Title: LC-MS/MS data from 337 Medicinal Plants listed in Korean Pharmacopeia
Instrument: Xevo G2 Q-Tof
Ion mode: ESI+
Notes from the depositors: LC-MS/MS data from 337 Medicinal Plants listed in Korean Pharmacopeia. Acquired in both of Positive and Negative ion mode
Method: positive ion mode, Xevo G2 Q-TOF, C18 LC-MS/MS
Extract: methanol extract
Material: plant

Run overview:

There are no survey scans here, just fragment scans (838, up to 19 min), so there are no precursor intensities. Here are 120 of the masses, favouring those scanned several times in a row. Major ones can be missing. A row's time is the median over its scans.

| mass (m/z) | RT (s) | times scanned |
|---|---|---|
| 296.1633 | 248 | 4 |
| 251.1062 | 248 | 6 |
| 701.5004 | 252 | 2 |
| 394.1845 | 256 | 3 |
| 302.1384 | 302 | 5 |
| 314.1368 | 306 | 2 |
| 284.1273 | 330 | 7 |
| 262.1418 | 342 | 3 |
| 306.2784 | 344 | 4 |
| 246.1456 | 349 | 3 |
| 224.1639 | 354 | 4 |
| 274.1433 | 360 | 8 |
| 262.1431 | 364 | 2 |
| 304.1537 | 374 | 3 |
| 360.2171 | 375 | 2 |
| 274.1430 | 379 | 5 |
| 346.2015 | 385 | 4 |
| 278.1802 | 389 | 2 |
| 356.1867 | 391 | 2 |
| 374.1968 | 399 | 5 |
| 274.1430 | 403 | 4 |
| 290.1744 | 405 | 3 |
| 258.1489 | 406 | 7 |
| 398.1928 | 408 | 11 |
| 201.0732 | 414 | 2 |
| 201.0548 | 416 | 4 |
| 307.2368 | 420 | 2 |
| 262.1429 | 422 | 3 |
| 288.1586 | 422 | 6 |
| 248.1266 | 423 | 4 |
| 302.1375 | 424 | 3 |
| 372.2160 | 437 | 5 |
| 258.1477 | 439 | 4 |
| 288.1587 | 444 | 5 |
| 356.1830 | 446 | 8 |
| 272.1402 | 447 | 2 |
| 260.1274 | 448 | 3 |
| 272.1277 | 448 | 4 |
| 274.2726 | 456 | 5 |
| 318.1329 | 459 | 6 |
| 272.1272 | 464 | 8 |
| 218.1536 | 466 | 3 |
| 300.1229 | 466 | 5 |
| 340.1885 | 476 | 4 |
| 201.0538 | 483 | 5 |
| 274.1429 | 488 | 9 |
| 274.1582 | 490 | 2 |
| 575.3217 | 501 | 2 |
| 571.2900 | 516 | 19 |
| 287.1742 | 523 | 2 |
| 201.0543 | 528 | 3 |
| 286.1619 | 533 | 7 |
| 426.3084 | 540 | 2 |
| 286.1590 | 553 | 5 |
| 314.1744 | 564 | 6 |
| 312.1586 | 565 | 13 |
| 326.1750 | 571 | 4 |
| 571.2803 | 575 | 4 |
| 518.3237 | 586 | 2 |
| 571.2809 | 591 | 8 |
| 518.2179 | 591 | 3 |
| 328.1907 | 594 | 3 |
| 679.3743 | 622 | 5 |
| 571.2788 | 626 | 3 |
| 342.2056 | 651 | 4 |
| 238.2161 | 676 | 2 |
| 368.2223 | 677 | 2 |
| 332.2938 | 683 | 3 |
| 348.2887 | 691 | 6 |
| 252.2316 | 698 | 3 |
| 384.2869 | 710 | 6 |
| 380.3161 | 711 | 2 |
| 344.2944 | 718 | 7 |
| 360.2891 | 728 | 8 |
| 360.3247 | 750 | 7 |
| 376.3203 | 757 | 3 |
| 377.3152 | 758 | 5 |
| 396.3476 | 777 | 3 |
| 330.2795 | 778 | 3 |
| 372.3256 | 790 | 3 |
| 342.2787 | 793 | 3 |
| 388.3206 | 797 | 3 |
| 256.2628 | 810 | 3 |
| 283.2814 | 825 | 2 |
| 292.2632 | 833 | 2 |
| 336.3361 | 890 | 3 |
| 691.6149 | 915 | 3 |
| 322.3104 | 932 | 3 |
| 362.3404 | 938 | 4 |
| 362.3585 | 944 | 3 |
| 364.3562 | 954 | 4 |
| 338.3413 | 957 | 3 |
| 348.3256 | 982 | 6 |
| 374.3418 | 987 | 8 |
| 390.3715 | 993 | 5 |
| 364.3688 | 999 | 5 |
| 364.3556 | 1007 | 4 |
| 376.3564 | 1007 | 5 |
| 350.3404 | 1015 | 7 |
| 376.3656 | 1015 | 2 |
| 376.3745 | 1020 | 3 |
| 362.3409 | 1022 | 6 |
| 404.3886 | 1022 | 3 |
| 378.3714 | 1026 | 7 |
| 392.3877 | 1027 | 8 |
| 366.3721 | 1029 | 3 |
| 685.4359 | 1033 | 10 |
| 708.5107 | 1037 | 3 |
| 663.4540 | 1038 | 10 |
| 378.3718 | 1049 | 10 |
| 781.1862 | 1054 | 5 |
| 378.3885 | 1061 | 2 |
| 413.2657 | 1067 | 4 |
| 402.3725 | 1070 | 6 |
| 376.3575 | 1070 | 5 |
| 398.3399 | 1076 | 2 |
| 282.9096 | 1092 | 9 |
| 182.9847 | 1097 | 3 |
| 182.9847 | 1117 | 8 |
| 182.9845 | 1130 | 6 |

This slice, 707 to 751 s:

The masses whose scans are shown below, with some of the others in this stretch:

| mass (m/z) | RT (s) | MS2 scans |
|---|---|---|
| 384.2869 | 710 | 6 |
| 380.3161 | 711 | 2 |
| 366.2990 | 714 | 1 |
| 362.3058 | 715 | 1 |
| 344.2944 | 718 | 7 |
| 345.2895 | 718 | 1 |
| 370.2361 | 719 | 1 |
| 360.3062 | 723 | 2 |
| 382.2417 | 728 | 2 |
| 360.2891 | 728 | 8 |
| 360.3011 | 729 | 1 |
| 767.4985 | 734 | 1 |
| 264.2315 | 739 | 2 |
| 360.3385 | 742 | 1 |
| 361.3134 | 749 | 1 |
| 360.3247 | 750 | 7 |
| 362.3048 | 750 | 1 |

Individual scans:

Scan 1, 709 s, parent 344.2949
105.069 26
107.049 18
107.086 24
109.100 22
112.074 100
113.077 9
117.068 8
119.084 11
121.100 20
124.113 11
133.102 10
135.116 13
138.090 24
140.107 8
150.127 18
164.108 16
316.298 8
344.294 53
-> Likely formula C23H37NO ([M+H]+, ion C23H38NO+).
Peak assignments:
  105.069 C8H9+
  107.049 C7H7O+
  107.086 C8H11+
  109.100 C8H13+
  112.074 C6H10NO+
  119.084 C9H11+
  121.100 C9H13+
  135.116 C10H15+
  138.090 C8H12NO+
  140.107 C8H14NO+
  150.127 C10H16N+
  316.298 C22H38N+ (loss of CO)
  344.294 C23H38NO+ (precursor)

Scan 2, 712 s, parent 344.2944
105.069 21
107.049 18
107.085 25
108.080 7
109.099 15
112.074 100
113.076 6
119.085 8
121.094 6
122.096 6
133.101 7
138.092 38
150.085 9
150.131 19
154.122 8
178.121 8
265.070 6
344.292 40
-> Best ion formula, uncertain: C23H38NO+.

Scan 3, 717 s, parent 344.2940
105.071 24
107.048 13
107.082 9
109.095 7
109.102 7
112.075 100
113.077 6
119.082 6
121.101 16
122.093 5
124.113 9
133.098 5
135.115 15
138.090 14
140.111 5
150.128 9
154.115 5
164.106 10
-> Likely formula C23H37NO ([M+H]+, ion C23H38NO+).
Peak assignments:
  105.071 C8H9+
  107.048 C7H7O+
  112.075 C6H10NO+
  121.101 C9H13+
  124.113 C8H14N+
  135.115 C10H15+
  138.090 C8H12NO+
  150.128 C10H16N+
  164.106 C10H14NO+

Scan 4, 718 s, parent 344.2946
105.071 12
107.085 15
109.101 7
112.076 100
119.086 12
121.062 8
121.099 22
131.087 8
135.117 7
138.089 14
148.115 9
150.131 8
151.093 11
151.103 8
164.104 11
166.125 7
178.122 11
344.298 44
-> Likely formula C23H37NO ([M+H]+, ion C23H38NO+).
Peak assignments:
  105.071 C8H9+
  107.085 C8H11+
  109.101 C8H13+
  112.076 C6H10NO+
  119.086 C9H11+
  121.099 C9H13+
  135.117 C10H15+
  178.122 C11H16NO+

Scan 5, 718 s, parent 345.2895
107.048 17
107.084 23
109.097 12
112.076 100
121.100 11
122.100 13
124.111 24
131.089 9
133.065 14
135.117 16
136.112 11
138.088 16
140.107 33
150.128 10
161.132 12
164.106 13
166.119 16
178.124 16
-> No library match. Candidate ion formulas, none certain: C22H37N2O+ 0.46. Small ions: 161.132 C12H17+, 150.128 C10H16N+, 136.112 C9H14N+, 135.117 C10H15+, 124.111 C8H14N+, 112.076 C6H10NO+.

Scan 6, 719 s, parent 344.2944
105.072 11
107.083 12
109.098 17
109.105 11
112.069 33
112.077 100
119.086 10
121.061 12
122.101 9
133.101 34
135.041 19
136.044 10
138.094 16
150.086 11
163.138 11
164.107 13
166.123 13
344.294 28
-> Best ion formula, uncertain: C23H38NO+.

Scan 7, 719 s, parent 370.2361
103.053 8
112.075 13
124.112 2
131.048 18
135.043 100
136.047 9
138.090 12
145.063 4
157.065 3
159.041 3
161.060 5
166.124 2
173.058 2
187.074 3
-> Likely formula C23H31NO3 ([M+H]+, ion C23H32NO3+). Class: Benzodioxoles.
Peak assignments:
  103.053 C8H7+
  112.075 C6H10NO+
  131.048 C9H7O+
  135.043 C8H7O2+
  138.090 C8H12NO+
  161.060 C10H9O2+
Possible structures for C23H31NO3 [M+H]+ (probability):
  O=C(CCC=CCCCCC=Cc1ccc2c(c1)OCO2)N1CCCCC1 (in silico), p=0.15
  not listed, p=0.85

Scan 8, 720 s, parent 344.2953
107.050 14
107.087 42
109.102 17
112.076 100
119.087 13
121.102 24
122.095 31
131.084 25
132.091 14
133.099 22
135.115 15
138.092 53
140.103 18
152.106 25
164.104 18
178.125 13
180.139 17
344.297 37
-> Composition C23H38NO+; not identified further. This scan alone may not settle the call.

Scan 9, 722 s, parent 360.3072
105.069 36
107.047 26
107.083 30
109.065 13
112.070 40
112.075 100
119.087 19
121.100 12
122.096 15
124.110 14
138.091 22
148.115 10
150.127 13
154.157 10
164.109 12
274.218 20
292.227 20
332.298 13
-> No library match. No confident formula. Small ions: 154.157 C10H20N+, 150.127 C10H16N+, 122.096 C8H12N+.

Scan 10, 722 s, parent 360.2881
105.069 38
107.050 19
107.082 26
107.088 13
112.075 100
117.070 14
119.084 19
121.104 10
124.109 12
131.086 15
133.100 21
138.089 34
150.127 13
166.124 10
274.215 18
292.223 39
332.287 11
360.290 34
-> Composition C23H38NO2+; not identified further.
Peak assignments:
  105.069 C8H9+
  107.050 C7H7O+
  112.075 C6H10NO+
  117.070 C9H9+
  119.084 C9H11+
  131.086 C10H11+
  133.100 C10H13+
  138.089 C8H12NO+
  150.127 C10H16N+
  274.215 C18H28NO+ (loss of C5H10O)
  292.223 C18H30NO2+ (loss of C5H8)
  360.290 C23H38NO2+ (precursor)

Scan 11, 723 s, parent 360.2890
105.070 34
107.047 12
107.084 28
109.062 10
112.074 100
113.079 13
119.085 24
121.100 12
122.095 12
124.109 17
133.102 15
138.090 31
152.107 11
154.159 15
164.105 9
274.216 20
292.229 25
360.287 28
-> Composition C23H38NO2+; not identified further.
Peak assignments:
  105.070 C8H9+
  107.047 C7H7O+
  107.084 C8H11+
  112.074 C6H10NO+
  119.085 C9H11+
  121.100 C9H13+
  122.095 C8H12N+
  133.102 C10H13+
  138.090 C8H12NO+
  152.107 C9H14NO+
  154.159 C10H20N+
  164.105 C10H14NO+
  274.216 C18H28NO+ (loss of C5H10O)
  360.287 C23H38NO2+ (precursor)

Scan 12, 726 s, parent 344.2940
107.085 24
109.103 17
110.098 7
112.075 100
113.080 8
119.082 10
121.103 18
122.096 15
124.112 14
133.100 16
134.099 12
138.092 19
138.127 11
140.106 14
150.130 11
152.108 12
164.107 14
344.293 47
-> Likely formula C23H37NO ([M+H]+, ion C23H38NO+).
Peak assignments:
  107.085 C8H11+
  112.075 C6H10NO+
  122.096 C8H12N+
  124.112 C8H14N+
  133.100 C10H13+
  138.092 C8H12NO+
  138.127 C9H16N+
  140.106 C8H14NO+
  164.107 C10H14NO+
  344.293 C23H38NO+ (precursor)

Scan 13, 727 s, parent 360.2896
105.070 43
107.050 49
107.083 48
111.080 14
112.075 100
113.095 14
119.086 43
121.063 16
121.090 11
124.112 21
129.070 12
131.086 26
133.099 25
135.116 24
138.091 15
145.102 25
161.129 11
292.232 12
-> Composition C23H38NO2+; not identified further. This scan alone may not settle the call.
Peak assignments:
  105.070 C8H9+
  107.050 C7H7O+
  111.080 C7H11O+
  112.075 C6H10NO+
  113.095 C7H13O+
  119.086 C9H11+
  121.063 C8H9O+
  124.112 C8H14N+
  129.070 C10H9+
  131.086 C10H11+
  133.099 C10H13+
  135.116 C10H15+
  138.091 C8H12NO+

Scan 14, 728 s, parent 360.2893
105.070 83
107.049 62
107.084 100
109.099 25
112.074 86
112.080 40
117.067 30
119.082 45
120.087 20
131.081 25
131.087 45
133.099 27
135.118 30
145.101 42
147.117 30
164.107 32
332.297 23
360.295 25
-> Best ion formula, uncertain: C23H38NO2+.

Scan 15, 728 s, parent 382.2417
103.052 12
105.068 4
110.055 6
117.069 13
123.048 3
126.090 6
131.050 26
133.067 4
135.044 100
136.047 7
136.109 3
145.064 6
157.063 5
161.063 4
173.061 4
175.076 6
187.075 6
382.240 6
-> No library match. Candidate ion formulas, none certain: C21H36NO3S+ 0.18.

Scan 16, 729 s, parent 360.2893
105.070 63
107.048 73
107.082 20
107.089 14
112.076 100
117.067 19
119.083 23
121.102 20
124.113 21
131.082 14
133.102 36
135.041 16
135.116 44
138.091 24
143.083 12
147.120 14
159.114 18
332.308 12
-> Best ion formula, uncertain: C23H38NO2+.
Peak assignments:
  105.070 C8H9+
  107.048 C7H7O+
  112.076 C6H10NO+
  121.102 C9H13+
  124.113 C8H14N+
  133.102 C10H13+
  135.116 C10H15+
  138.091 C8H12NO+

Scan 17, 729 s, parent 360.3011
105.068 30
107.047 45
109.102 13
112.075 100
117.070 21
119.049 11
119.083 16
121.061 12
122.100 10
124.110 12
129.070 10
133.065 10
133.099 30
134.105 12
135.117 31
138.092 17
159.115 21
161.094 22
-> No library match. Candidate ion formulas, none certain: C22H38N3O+ 0.10. Small ions: 135.117 C10H15+, 129.070 C10H9+, 117.070 C9H9+.

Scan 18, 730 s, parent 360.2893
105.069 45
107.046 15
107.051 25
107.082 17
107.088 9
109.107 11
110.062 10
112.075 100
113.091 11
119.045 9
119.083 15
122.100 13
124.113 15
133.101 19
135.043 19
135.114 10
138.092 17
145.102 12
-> Best ion formula, uncertain: C23H38NO2+.
Peak assignments:
  105.069 C8H9+
  112.075 C6H10NO+
  133.101 C10H13+
  135.043 C8H7O2+
  138.092 C8H12NO+

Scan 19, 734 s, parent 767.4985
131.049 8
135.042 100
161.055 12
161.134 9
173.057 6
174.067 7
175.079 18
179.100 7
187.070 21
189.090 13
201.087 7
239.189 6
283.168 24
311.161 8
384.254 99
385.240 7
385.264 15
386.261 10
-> Composition C48H67N2O6+; not identified further.
Peak assignments:
  131.049 C9H7O+
  135.042 C8H7O2+
  161.055 C5H9N2O4+
  173.057 C11H9O2+
  187.070 C7H11N2O4+
  189.090 C12H13O2+
  201.087 C8H13N2O4+
  283.168 C19H23O2+
  385.264 C27H33N2+

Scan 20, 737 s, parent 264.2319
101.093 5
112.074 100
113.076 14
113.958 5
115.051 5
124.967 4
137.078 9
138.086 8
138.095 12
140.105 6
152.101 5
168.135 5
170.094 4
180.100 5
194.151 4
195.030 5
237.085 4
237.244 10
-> Likely formula C17H29NO ([M+H]+, ion C17H30NO+).
Peak assignments:
  112.074 C6H10NO+
  140.105 C8H14NO+
  194.151 C12H20NO+ (loss of C5H10)

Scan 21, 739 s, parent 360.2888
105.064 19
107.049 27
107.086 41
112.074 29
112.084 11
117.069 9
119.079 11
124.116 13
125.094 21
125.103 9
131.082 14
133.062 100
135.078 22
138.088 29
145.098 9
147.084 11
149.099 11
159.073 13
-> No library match. No confident formula. Small ions: 117.069 C9H9+, 107.086 C8H11+, 107.049 C7H7O+, 105.064 C3H9N2O2+.

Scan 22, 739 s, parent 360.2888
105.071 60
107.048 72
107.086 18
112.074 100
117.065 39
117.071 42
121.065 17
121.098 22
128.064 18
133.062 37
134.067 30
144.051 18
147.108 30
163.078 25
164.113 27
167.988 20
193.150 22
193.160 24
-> Best ion formula, uncertain: C23H38NO2+. Some main peaks are unassigned, so the spectrum may be mixed.

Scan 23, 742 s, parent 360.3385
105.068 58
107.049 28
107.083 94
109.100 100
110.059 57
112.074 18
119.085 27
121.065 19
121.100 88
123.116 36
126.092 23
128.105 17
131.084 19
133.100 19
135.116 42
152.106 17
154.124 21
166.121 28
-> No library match. No confident formula. Small ions: 135.116 C10H15+, 126.092 C7H12NO+, 123.116 C9H15+, 119.085 C9H11+.

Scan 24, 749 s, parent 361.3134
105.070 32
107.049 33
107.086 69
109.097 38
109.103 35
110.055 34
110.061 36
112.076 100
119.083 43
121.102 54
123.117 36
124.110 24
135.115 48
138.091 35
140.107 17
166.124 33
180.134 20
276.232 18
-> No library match. No confident formula. Small ions: 123.117 C9H15+, 112.076 C6H10NO+, 107.086 C8H11+, 105.070 C8H9+.

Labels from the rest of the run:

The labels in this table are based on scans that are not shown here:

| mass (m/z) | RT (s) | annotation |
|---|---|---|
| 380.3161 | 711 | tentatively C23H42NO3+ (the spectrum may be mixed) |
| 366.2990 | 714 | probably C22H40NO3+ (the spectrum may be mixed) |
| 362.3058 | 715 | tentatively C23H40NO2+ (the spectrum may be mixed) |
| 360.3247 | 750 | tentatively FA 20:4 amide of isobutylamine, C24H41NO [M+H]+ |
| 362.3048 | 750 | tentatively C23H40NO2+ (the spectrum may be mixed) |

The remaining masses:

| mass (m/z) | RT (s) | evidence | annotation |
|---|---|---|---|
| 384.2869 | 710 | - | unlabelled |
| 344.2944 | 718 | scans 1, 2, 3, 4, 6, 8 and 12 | probably C23H37NO [M+H]+ |
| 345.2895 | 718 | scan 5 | unlabelled |
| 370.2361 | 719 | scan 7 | probably C23H31NO3 [M+H]+ |
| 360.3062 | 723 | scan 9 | unlabelled |
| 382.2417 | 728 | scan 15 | unlabelled |
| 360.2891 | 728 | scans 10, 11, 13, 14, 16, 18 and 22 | C23H38NO2+ |
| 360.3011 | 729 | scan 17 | unlabelled |
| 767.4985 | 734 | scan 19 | C48H67N2O6+ |
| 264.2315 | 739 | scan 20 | probably C17H29NO [M+H]+ |
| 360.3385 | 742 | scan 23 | unlabelled |
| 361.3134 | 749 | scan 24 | unlabelled |